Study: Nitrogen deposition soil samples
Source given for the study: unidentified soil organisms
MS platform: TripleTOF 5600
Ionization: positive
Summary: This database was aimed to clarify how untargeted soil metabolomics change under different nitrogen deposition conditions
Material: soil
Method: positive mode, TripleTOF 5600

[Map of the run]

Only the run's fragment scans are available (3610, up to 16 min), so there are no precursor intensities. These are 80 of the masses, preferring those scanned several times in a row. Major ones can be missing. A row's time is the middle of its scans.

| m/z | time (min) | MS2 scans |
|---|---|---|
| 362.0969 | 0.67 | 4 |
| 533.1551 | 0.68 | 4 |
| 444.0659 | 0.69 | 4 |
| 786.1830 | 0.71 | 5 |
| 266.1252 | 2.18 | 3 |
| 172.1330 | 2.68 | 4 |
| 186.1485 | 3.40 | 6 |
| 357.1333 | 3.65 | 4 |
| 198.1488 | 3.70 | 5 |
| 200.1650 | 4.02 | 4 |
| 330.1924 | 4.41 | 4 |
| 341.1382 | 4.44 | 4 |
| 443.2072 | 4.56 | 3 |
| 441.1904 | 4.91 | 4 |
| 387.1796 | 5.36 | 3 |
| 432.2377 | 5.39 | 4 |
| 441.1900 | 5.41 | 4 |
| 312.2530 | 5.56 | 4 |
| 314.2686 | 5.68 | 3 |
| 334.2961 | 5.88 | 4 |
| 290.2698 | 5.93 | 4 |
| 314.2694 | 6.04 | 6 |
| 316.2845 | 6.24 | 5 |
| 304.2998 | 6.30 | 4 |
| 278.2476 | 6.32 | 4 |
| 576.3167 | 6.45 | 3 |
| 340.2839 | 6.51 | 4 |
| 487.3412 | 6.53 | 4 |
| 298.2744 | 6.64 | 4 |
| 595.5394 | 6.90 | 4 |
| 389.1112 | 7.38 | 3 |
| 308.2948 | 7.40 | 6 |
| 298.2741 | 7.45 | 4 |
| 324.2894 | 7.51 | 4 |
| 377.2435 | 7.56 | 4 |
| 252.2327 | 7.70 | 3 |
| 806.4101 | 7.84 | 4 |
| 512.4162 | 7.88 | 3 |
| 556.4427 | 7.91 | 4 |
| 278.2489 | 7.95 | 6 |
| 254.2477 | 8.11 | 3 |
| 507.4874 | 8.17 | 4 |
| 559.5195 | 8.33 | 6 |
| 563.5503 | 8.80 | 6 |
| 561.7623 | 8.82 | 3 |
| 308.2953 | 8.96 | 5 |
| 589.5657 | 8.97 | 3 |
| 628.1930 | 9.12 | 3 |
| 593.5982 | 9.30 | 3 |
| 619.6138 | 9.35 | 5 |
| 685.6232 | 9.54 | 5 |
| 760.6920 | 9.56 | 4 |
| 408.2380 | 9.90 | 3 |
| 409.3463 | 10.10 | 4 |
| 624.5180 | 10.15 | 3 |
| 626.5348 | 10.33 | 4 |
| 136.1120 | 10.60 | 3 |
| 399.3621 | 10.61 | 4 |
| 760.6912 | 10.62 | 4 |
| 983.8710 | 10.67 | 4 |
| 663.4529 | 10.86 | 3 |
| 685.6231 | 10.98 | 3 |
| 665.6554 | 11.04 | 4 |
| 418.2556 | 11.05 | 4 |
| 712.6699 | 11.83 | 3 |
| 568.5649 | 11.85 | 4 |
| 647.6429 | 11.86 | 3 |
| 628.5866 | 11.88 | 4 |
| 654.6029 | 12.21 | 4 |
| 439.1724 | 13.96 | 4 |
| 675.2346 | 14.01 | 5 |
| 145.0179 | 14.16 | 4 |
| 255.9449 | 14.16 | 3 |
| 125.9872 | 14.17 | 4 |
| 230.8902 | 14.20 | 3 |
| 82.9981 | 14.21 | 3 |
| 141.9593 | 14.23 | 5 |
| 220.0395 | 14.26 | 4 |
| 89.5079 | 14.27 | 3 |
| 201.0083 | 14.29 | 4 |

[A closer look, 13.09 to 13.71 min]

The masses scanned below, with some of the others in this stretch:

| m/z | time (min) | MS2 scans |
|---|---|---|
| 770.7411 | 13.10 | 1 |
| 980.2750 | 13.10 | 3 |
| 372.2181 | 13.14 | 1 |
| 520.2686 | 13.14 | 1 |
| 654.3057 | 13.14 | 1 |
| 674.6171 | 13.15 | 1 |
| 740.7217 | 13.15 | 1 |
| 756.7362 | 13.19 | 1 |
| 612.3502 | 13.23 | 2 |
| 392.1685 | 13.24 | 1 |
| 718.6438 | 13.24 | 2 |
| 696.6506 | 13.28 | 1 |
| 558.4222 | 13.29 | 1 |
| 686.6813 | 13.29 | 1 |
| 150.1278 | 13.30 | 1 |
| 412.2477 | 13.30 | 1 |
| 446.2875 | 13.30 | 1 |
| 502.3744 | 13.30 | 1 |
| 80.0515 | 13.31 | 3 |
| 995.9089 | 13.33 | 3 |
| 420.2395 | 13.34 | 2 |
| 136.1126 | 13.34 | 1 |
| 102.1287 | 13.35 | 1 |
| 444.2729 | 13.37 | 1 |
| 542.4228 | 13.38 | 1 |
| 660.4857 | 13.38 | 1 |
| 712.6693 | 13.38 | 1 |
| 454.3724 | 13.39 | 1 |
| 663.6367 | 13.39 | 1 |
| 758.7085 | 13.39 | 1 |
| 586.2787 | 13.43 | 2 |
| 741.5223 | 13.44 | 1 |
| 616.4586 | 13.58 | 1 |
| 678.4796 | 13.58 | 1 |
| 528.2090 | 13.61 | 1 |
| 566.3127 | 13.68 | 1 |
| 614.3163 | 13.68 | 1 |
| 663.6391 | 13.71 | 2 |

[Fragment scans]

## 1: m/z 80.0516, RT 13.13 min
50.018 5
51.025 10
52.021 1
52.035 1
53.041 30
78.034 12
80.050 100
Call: Ion formula C5H6N+; adduct and structure open.

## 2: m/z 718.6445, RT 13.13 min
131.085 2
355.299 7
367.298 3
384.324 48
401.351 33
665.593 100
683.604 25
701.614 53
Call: C44H84N3O4+; most likely C44H80N2O4 as [M+NH4]+. No structure assigned.
Peak formulas, by exact mass: 355.299 C25H39O+; 401.351 C26H45N2O+; 665.593 C44H77N2O2+ (2 H2O + NH3 lost); 683.604 C44H79N2O3+ (H2O + NH3 lost); 701.614 C44H81N2O4+ (NH3 lost)

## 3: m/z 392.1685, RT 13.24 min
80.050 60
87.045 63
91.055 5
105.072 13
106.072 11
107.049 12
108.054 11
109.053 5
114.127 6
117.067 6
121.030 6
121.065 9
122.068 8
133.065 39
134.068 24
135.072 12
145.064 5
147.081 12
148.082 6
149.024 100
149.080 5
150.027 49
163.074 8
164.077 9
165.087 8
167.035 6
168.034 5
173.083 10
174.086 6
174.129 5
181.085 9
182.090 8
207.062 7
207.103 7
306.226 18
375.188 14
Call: Low-mass fragments fit 114.127 C7H16N+, 87.045 C4H7O2+, 80.050 C5H6N+. No formula scored well. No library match.

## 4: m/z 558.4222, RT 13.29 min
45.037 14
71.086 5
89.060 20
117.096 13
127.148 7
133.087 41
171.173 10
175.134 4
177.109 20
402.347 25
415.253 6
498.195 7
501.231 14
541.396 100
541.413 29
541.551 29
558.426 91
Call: Best ion formula, uncertain: C27H60NO10+. This spectrum alone may not be enough to confirm it.
Peak formulas, by exact mass: 71.086 C5H11+; 89.060 C4H9O2+; 127.148 C9H19+; 133.087 C6H13O3+; 171.173 C11H23O+; 175.134 C9H19O3+; 415.253 C18H39O10+; 541.396 C27H57O10+ (NH3 lost); 558.426 C27H60NO10+ precursor
Candidates for C27H56O10 [M+NH4]+, with the chance of each: PPG (9), CC(O)COC(C)COC(C)COC(C)COC(C)COC(C)COC(C)COC(C)COC(C)CO: 0.10; not listed: 0.90

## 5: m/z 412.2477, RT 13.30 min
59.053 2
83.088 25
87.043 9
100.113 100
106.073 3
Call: Low-mass fragments fit 100.113 C6H14N+, 87.043 C4H7O2+. Candidate ion formulas, none certain: C25H34NO4+, score 0.29. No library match.

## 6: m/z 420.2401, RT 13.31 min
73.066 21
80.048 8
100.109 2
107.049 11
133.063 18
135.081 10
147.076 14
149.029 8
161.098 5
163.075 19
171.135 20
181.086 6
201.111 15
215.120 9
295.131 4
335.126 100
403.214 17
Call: Precursor loses NH3 to 403.214. Low-mass fragments fit 135.081 C9H11O+, 73.066 C4H9O+. No formula scored well. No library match.

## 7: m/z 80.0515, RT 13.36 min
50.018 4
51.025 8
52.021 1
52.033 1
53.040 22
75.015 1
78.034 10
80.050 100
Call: Ion formula C5H6N+; adduct and structure open.

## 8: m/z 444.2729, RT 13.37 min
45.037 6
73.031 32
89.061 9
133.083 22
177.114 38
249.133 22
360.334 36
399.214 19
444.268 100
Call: Precursor loses C2H7N to 399.214. Low-mass fragments fit 89.061 C4H9O2+. Often a marker: 89.061 (polyethylene glycol unit); isomers are possible. No formula scored well. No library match.

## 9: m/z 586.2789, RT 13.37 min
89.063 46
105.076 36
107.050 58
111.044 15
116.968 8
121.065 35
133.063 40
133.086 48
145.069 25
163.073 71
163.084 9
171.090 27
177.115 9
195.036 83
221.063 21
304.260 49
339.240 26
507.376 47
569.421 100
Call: Best ion formula, uncertain: C35H40NO7+.

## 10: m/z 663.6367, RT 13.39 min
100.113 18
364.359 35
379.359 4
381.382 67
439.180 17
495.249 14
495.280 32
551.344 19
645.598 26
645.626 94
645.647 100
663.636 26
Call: Precursor loses H2O to 645.626. Low-mass fragments fit 100.113 C6H14N+. No formula scored well. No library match.

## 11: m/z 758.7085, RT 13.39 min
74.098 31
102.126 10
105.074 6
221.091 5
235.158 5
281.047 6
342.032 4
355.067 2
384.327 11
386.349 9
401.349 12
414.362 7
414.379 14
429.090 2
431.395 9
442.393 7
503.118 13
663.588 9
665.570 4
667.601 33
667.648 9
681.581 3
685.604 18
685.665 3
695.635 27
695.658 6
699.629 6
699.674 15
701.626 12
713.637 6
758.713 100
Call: Precursor loses C3H9NO2 to 667.648. Low-mass fragments fit 102.126 C6H16N+, 74.098 C4H12N+. No formula scored well. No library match.

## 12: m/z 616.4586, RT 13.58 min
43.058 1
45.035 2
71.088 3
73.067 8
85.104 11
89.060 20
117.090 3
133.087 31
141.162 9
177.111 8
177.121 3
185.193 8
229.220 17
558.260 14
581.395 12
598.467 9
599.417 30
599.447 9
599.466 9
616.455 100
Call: Low-mass fragments fit 89.060 C4H9O2+, 45.035 C2H5O+. Often a marker: 89.060 (polyethylene glycol unit); isomers are possible. No formula scored well. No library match.

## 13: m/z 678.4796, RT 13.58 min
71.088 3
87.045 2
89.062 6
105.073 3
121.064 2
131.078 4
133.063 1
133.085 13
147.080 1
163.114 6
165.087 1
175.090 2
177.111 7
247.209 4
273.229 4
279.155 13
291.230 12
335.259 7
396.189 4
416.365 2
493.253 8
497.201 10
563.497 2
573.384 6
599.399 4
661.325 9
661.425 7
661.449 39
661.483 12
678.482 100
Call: [M+NH4]+ of C35H64O11; best candidate, uncertain: CCCCCCCCCc1ccc(OCCOCCOCCOCCOCCOCCOCCOCCOCCOCCO)cc1.
Peak formulas, by exact mass: 87.045 C4H7O2+; 121.064 C8H9O+; 133.085 C6H13O3+; 177.111 C8H17O4+; 291.230 C19H31O2+; 335.259 C21H35O3+; 396.189 C16H30NO10+; 661.449 C35H65O11+ (NH3 lost); 678.482 C35H68NO11+ precursor
Candidates for C35H64O11 [M+NH4]+, with the chance of each: CCCCCCCCCc1ccc(OCCOCCOCCOCCOCCOCCOCCOCCOCCOCCO)cc1: 0.68; not listed: 0.32

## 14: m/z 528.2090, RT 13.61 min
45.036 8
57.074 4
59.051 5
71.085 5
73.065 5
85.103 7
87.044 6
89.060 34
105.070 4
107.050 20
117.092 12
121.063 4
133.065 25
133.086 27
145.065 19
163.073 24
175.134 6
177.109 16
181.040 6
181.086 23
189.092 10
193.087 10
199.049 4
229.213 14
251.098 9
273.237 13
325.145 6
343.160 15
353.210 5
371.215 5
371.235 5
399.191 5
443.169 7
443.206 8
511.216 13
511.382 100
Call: Low-mass fragments fit 89.060 C4H9O2+, 87.044 C4H7O2+, 71.085 C5H11+. Often a marker: 89.060 (polyethylene glycol unit); isomers are possible. No formula scored well. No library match.

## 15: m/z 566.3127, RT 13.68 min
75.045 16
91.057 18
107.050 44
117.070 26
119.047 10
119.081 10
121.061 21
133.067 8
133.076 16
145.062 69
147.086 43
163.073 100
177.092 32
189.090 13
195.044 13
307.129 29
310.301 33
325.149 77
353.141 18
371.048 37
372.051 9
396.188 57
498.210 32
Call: Low-mass fragments fit 117.070 C9H9+, 75.045 C3H7O2+. No formula scored well. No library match.

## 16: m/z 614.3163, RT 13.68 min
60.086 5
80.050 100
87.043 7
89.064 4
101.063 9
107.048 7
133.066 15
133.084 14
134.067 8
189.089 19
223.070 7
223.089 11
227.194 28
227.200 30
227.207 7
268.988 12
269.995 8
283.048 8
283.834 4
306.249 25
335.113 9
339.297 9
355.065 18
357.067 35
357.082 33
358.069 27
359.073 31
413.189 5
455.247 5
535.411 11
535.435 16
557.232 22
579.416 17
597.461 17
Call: Low-mass fragments fit 87.043 C4H7O2+, 80.050 C5H6N+. No formula scored well. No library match.

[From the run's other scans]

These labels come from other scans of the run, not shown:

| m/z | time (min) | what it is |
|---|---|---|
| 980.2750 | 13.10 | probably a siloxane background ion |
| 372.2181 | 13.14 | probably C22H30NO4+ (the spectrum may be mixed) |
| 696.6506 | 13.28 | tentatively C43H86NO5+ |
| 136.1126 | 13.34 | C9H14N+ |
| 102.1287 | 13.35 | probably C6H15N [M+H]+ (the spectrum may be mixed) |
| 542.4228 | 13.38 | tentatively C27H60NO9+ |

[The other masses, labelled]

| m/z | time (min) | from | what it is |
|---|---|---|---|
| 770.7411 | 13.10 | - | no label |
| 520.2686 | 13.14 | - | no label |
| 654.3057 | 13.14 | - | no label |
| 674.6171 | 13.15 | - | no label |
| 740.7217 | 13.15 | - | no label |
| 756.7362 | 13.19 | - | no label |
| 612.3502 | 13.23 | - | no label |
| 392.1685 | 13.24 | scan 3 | no label |
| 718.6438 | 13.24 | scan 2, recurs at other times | probably C44H80N2O4 [M+NH4]+ (perhaps background, or a peak's tail) |
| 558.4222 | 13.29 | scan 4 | tentatively C27H60NO10+ |
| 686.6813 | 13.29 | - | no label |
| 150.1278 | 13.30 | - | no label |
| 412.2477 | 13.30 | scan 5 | no label |
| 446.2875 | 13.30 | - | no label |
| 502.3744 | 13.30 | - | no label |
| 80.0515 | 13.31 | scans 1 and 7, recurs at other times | probably C5H6N+ (perhaps background, or a peak's tail) |
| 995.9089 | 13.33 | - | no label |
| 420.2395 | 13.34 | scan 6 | no label |
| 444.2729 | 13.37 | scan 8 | no label |
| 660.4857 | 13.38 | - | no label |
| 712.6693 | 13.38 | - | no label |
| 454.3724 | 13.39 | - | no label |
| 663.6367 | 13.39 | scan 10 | no label |
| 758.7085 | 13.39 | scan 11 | no label |
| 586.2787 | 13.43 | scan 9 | tentatively C35H40NO7+ |
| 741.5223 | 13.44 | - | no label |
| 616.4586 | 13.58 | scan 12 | no label |
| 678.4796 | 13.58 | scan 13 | tentatively CCCCCCCCCc1ccc(OCCOCCOCCOCCOCCOCCOCCOCCOCCOCCO)cc1, C35H64O11 [M+NH4]+, usually a lab contaminant |
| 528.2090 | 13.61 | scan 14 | no label |
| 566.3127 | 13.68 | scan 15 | no label |
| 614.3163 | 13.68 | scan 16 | no label |
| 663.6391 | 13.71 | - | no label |